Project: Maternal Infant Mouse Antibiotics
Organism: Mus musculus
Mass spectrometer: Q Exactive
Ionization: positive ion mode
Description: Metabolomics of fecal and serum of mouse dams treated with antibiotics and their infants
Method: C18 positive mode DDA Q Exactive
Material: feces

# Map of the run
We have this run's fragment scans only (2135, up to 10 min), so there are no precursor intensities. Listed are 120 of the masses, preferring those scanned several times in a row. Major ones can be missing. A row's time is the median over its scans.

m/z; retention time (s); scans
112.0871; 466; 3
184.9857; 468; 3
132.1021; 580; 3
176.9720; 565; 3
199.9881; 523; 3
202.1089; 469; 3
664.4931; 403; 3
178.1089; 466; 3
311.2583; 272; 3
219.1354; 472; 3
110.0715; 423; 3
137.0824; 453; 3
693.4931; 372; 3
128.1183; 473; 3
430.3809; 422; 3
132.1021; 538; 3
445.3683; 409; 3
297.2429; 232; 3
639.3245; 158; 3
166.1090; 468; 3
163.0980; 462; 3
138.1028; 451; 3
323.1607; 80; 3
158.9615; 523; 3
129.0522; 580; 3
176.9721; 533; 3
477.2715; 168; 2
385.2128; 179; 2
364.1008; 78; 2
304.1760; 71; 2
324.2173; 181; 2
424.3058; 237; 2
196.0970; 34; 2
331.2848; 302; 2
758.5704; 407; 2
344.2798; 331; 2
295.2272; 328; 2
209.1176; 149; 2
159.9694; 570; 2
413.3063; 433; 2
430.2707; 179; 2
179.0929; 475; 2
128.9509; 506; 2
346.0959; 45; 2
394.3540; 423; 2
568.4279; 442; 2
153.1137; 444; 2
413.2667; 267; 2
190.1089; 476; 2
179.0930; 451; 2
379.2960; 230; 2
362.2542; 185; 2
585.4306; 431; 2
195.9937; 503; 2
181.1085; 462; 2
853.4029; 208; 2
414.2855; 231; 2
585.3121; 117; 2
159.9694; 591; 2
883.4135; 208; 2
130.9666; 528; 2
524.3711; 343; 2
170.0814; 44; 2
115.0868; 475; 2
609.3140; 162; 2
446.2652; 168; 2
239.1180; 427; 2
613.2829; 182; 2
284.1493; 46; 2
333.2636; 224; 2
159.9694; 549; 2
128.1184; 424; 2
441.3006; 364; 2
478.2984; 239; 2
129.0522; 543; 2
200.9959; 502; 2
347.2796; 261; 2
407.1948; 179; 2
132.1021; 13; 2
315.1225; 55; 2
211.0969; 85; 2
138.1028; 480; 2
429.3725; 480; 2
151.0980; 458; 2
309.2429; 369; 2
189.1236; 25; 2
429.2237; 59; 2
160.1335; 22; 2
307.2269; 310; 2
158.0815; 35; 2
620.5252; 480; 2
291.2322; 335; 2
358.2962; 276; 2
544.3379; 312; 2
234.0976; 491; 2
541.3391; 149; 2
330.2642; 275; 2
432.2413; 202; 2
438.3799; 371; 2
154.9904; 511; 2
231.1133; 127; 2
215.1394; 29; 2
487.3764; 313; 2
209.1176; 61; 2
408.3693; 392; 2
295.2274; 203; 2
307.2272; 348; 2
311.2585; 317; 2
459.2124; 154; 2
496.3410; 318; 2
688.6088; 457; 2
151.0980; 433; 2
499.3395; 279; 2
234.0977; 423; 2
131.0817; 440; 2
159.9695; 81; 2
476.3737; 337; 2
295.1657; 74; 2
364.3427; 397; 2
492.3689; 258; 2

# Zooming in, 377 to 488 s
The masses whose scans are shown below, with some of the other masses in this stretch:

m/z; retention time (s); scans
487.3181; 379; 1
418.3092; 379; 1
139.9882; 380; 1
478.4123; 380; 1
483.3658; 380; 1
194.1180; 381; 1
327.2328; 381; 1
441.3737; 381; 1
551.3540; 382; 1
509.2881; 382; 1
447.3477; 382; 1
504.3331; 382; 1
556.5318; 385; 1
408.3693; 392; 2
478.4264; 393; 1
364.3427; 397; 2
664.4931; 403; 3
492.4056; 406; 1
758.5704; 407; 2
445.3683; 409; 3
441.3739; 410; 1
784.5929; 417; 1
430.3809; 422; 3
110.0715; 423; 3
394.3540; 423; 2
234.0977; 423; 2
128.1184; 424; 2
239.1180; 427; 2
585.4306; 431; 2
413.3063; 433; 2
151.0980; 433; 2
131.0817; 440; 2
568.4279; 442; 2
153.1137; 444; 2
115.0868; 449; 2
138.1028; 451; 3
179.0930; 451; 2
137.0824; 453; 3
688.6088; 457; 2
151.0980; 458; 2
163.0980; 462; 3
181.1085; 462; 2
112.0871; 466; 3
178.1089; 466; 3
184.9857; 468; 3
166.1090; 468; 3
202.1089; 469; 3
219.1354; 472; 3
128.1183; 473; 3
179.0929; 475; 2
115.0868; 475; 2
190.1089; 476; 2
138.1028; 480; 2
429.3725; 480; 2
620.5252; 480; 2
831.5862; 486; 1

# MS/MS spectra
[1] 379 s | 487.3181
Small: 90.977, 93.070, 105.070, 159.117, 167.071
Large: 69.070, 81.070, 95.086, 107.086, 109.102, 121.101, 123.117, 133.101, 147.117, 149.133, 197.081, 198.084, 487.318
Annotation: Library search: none. Tentative formulas, best first: C28H43N2O5+, score 0.27; C26H48O6P+, score 0.22. Small ions: 167.071 C9H11O3+, 159.117 C12H15+, 149.133 C11H17+, 147.117 C11H15+, 133.101 C10H13+, 123.117 C9H15+, 109.102 C8H13+, 107.086 C8H11+, 105.070 C8H9+, 95.086 C7H11+, 93.070 C7H9+, 81.070 C6H9+, 69.070 C5H9+.

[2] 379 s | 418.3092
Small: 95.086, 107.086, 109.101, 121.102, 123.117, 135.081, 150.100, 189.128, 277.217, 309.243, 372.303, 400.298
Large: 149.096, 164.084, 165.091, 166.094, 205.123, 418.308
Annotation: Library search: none. Tentative formulas, best first: C22H45NO4P+, score 0.13. Small ions: 165.091 C10H13O2+, 149.096 C10H13O+, 135.081 C9H11O+, 123.117 C9H15+, 107.086 C8H11+, 95.086 C7H11+.

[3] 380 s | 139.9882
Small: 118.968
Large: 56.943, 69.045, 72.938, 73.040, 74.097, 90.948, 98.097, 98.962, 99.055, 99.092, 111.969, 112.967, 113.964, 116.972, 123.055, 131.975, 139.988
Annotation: Reads as inorganic or metal-containing ion.

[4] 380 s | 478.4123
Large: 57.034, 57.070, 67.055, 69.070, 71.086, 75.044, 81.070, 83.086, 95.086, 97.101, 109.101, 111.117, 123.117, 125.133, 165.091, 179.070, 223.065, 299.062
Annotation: Best ion formula, uncertain: C26H56NO6+. This ion alone may not settle the call.
Peaks: 57.034 = C3H5O+ | 57.070 = C4H9+ | 67.055 = C5H7+ | 69.070 = C5H9+ | 71.086 = C5H11+ | 75.044 = C3H7O2+ | 81.070 = C6H9+ | 83.086 = C6H11+ | 95.086 = C7H11+ | 97.101 = C7H13+ | 109.101 = C8H13+ | 111.117 = C8H15+ | 123.117 = C9H15+ | 125.133 = C9H17+ | 165.091 = C10H13O2+

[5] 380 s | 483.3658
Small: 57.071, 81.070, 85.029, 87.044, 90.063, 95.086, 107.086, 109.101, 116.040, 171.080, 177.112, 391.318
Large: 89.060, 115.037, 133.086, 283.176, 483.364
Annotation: C26H52NaO6+; most likely C26H52O6 as [M+Na]+. No structure assigned.
Peaks: 57.071 = C4H9+ | 81.070 = C6H9+ | 85.029 = C4H5O2+ | 109.101 = C8H13+ | 115.037 = C3H8NaO3+ | 391.318 = C23H44NaO3+ | 483.364 = C26H52NaO6+ precursor

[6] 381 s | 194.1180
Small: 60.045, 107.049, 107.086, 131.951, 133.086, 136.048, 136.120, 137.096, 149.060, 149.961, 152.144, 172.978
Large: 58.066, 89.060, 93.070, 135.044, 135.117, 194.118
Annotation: Best ion formula, uncertain: C11H16NO2+.
Peaks: 58.066 = C3H8N+ | 60.045 = C2H6NO+ | 93.070 = C7H9+ | 107.086 = C8H11+ | 135.044 = C8H7O2+ | 135.117 = C10H15+ | 194.118 = C11H16NO2+ precursor

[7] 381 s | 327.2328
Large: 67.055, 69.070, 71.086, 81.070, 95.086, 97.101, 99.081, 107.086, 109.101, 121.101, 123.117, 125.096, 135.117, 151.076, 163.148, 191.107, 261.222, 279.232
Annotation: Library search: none. No formula scored well. Small ions: 163.148 C12H19+, 151.076 C9H11O2+, 135.117 C10H15+, 125.096 C8H13O+, 123.117 C9H15+, 109.101 C8H13+, 107.086 C8H11+, 99.081 C6H11O+, 97.101 C7H13+, 95.086 C7H11+, 81.070 C6H9+, 71.086 C5H11+, 69.070 C5H9+, 67.055 C5H7+.

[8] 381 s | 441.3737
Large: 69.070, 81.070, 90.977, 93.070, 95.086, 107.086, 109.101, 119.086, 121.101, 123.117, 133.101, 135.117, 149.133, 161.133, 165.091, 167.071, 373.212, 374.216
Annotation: The ion is C30H49O2+. Class: Prenol lipids.
Peaks: 69.070 = C5H9+ | 81.070 = C6H9+ | 93.070 = C7H9+ | 95.086 = C7H11+ | 107.086 = C8H11+ | 109.101 = C8H13+ | 119.086 = C9H11+ | 123.117 = C9H15+ | 133.101 = C10H13+ | 135.117 = C10H15+ | 149.133 = C11H17+ | 161.133 = C12H17+ | 165.091 = C10H13O2+

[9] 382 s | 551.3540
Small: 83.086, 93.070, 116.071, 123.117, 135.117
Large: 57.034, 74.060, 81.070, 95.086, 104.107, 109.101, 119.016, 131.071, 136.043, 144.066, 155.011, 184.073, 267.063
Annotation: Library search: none. No formula scored well. Small ions: 144.066 C6H10NO3+, 135.117 C10H15+, 131.071 C6H11O3+, 123.117 C9H15+, 116.071 C5H10NO2+, 109.101 C8H13+, 104.107 C5H14NO+, 95.086 C7H11+, 93.070 C7H9+, 83.086 C6H11+, 81.070 C6H9+, 74.060 C3H8NO+, 57.034 C3H5O+.

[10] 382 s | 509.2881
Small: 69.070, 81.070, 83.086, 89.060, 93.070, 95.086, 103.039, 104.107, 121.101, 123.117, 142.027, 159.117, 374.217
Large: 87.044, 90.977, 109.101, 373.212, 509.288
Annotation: The ion is C29H42NaO6+. Class: Prenol lipids. This ion alone may not settle the call.
Peaks: 69.070 = C5H9+ | 81.070 = C6H9+ | 83.086 = C6H11+ | 87.044 = C4H7O2+ | 93.070 = C7H9+ | 95.086 = C7H11+ | 103.039 = C4H7O3+ | 109.101 = C8H13+ | 123.117 = C9H15+ | 142.027 = C6H6O4+• | 159.117 = C12H15+ | 509.288 = C29H42NaO6+ precursor

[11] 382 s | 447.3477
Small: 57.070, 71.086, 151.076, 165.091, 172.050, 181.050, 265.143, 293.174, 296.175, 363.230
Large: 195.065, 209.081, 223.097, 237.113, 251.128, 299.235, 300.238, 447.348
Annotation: The ion is C28H47O4+. A better scan would help confirm this.
Peaks: 57.070 = C4H9+ | 71.086 = C5H11+ | 151.076 = C9H11O2+ | 165.091 = C10H13O2+ | 181.050 = C9H9O4+ | 195.065 = C10H11O4+ | 209.081 = C11H13O4+ | 223.097 = C12H15O4+ | 237.113 = C13H17O4+ | 251.128 = C14H19O4+ | 265.143 = C15H21O4+ | 293.174 = C17H25O4+ | 447.348 = C28H47O4+ precursor

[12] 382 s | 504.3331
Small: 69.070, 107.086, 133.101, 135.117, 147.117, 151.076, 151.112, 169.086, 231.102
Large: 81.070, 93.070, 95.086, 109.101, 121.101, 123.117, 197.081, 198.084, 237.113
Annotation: C29H46NO6+; most likely C29H42O6 as [M+NH4]+. No structure assigned.
Peaks: 69.070 = C5H9+ | 81.070 = C6H9+ | 93.070 = C7H9+ | 95.086 = C7H11+ | 107.086 = C8H11+ | 109.101 = C8H13+ | 123.117 = C9H15+ | 133.101 = C10H13+ | 135.117 = C10H15+ | 147.117 = C11H15+ | 151.076 = C9H11O2+ | 151.112 = C10H15O+ | 169.086 = C9H13O3+ | 197.081 = C10H13O4+ | 231.102 = C14H15O3+ | 237.113 = C13H17O4+

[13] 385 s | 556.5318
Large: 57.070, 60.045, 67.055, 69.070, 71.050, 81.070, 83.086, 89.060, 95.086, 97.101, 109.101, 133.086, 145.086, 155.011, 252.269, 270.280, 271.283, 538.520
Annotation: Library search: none. No formula scored well. Small ions: 145.086 C7H13O3+, 133.086 C6H13O3+, 109.101 C8H13+, 97.101 C7H13+, 95.086 C7H11+, 89.060 C4H9O2+, 83.086 C6H11+, 81.070 C6H9+, 71.050 C4H7O+, 69.070 C5H9+, 67.055 C5H7+, 60.045 C2H6NO+, 57.070 C4H9+. Possible markers: 89.060 (polyethylene glycol unit).

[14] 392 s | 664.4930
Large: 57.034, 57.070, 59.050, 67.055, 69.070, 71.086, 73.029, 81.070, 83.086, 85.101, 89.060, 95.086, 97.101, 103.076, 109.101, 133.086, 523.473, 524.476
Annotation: phosphatidylethanolamine; PE 30:0; C35H70NO8P; [M+H]+.
Peaks: 57.034 = C3H5O+ | 57.070 = C4H9+ | 59.050 = C3H7O+ | 67.055 = C5H7+ | 69.070 = C5H9+ | 71.086 = C5H11+ | 73.029 = C3H5O2+ | 81.070 = C6H9+ | 83.086 = C6H11+ | 85.101 = C6H13+ | 95.086 = C7H11+ | 97.101 = C7H13+ | 103.076 = C5H11O2+ | 109.101 = C8H13+ | 523.473 = C33H63O4+

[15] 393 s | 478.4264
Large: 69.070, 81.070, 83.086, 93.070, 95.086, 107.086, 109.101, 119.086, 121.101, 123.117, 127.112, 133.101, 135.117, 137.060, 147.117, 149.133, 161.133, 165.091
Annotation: C30H56NO3+; most likely C30H52O3 as [M+NH4]+. No structure assigned. Class: Prenol lipids.
Peaks: 69.070 = C5H9+ | 81.070 = C6H9+ | 83.086 = C6H11+ | 93.070 = C7H9+ | 95.086 = C7H11+ | 107.086 = C8H11+ | 109.101 = C8H13+ | 119.086 = C9H11+ | 123.117 = C9H15+ | 127.112 = C8H15O+ | 133.101 = C10H13+ | 135.117 = C10H15+ | 137.060 = C8H9O2+ | 147.117 = C11H15+ | 149.133 = C11H17+ | 161.133 = C12H17+ | 165.091 = C10H13O2+
Chance of each structure for C30H52O3 [M+NH4]+: Protopanaxadiol, CC(C)=CCCC(C)(O)C1CCC2(C)C1C(O)CC1C3(C)CCC(O)C(C)(C)C3CCC12C 0.17 | Cycloartane-3,24,25-triol, CC(CCC(O)C(C)(C)O)C1CCC2(C)C3CCC4C(C)(C)C(O)CCC45CC35CCC12C 0.06 | CC(=CCCC=C(C)CCC1C2(C)CCC(O2)C1(C)C)CCC=C(C)CCC(O)C(C)(C)O 0.04 | Panaxadiol, CC1(C)CCCC(C)(C2CCC3(C)C2C(O)CC2C4(C)CCC(O)C(C)(C)C4CCC23C)O1 0.04 | something else 0.69

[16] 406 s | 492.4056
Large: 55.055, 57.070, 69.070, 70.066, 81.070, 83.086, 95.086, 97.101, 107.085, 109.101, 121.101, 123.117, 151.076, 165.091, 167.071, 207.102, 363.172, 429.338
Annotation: Best ion formula, uncertain: C30H54NO4+.
Peaks: 55.055 = C4H7+ | 57.070 = C4H9+ | 69.070 = C5H9+ | 70.066 = C4H8N+ | 81.070 = C6H9+ | 83.086 = C6H11+ | 95.086 = C7H11+ | 97.101 = C7H13+ | 107.085 = C8H11+ | 109.101 = C8H13+ | 123.117 = C9H15+ | 151.076 = C9H11O2+ | 165.091 = C10H13O2+ | 167.071 = C9H11O3+ | 207.102 = C12H15O3+ | 429.338 = C28H45O3+

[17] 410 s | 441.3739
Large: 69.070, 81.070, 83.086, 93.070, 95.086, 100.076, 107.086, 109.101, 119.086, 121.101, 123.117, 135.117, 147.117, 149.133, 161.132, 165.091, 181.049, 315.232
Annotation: C30H49O2+; most likely C30H48O2 as [M+H]+. No structure assigned. Class: Prenol lipids.
Peaks: 69.070 = C5H9+ | 81.070 = C6H9+ | 83.086 = C6H11+ | 93.070 = C7H9+ | 95.086 = C7H11+ | 107.086 = C8H11+ | 109.101 = C8H13+ | 119.086 = C9H11+ | 123.117 = C9H15+ | 135.117 = C10H15+ | 147.117 = C11H15+ | 149.133 = C11H17+ | 161.132 = C12H17+ | 165.091 = C10H13O2+ | 315.232 = C21H31O2+
Chance of each structure for C30H48O2 [M+H]+: allobetulone, CC1(C)CCC23CCC4(C)C(CCC5C6(C)CCC(=O)C(C)(C)C6CCC54C)C2C1OC3 0.08 | Canophyllal, CC1C(=O)CCC2C1(C)CCC1C2(C)CCC2(C)C3CC(C)(C)CCC3(C=O)CCC12C 0.06 | something else 0.86

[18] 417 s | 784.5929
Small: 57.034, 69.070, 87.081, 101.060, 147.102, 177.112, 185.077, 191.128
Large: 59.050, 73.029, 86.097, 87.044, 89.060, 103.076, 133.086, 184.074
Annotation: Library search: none. No formula scored well. Small ions: 147.102 C7H15O3+, 133.086 C6H13O3+, 103.076 C5H11O2+, 101.060 C5H9O2+, 89.060 C4H9O2+, 87.044 C4H7O2+, 86.097 C5H12N+, 73.029 C3H5O2+, 59.050 C3H7O+. Possible markers: 133.086 (polyethylene glycol unit), 89.060 (polyethylene glycol unit).

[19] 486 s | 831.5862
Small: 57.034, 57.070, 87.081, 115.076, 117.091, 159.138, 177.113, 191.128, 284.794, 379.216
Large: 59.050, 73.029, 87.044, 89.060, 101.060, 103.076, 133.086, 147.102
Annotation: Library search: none. No formula scored well. Small ions: 147.102 C7H15O3+, 133.086 C6H13O3+, 117.091 C6H13O2+, 103.076 C5H11O2+, 101.060 C5H9O2+, 89.060 C4H9O2+, 87.081 C5H11O+, 87.044 C4H7O2+, 73.029 C3H5O2+, 59.050 C3H7O+, 57.034 C3H5O+. Possible markers: 133.086 (polyethylene glycol unit), 89.060 (polyethylene glycol unit).

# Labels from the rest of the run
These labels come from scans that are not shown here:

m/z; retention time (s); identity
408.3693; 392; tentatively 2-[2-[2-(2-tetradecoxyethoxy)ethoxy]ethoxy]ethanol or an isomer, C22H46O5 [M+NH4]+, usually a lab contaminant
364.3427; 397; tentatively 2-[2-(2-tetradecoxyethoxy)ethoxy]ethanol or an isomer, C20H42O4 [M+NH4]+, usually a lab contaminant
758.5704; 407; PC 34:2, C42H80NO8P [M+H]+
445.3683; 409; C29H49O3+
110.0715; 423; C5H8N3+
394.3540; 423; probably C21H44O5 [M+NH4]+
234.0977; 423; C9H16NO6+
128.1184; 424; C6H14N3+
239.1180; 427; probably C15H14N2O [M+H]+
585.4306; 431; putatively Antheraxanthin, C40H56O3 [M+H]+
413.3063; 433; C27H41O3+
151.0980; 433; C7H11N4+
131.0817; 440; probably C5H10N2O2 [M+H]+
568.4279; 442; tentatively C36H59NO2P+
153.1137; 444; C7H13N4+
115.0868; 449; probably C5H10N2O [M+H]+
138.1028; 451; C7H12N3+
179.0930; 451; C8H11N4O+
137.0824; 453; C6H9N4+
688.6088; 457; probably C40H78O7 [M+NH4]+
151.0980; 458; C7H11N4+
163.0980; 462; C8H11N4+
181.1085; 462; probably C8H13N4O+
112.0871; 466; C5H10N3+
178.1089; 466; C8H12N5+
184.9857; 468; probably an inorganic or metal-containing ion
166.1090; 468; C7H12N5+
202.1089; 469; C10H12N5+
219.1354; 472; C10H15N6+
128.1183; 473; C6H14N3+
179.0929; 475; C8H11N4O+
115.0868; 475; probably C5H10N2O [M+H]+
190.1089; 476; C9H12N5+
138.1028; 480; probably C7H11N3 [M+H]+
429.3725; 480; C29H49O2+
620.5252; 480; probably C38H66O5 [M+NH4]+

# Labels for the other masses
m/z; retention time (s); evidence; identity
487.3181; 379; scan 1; unknown
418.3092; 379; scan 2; unknown
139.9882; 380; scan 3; probably an inorganic or metal-containing ion
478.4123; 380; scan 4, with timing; probably [M+NH4]+ of the molecule that gives 483.3658 (C26H52O6)
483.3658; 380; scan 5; probably C26H52O6 [M+Na]+
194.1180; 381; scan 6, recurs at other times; tentatively C11H16NO2+ (perhaps background, or a peak's tail)
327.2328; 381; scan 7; unknown
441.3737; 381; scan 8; C30H49O2+
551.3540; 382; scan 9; unknown
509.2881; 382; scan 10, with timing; probably [M+Na]+ of the molecule that gives 504.3331 (C29H42O6)
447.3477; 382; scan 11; probably C28H47O4+
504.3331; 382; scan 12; probably C29H42O6 [M+NH4]+
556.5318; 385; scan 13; unknown
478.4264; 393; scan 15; probably C30H52O3 [M+NH4]+
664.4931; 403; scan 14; PE 30:0, C35H70NO8P [M+H]+
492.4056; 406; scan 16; tentatively C30H54NO4+
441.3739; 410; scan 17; probably C30H48O2 [M+H]+
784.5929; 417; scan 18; unknown
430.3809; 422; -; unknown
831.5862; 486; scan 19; unknown

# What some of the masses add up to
- At 380 s, 2 masses probably come from one molecule, C26H52O6: 483.3658 [M+Na]+ and 478.4123 [M+NH4]+.
- At 382 s, 2 masses probably come from one molecule, C29H42O6: 504.3331 [M+NH4]+ and 509.2881 [M+Na]+.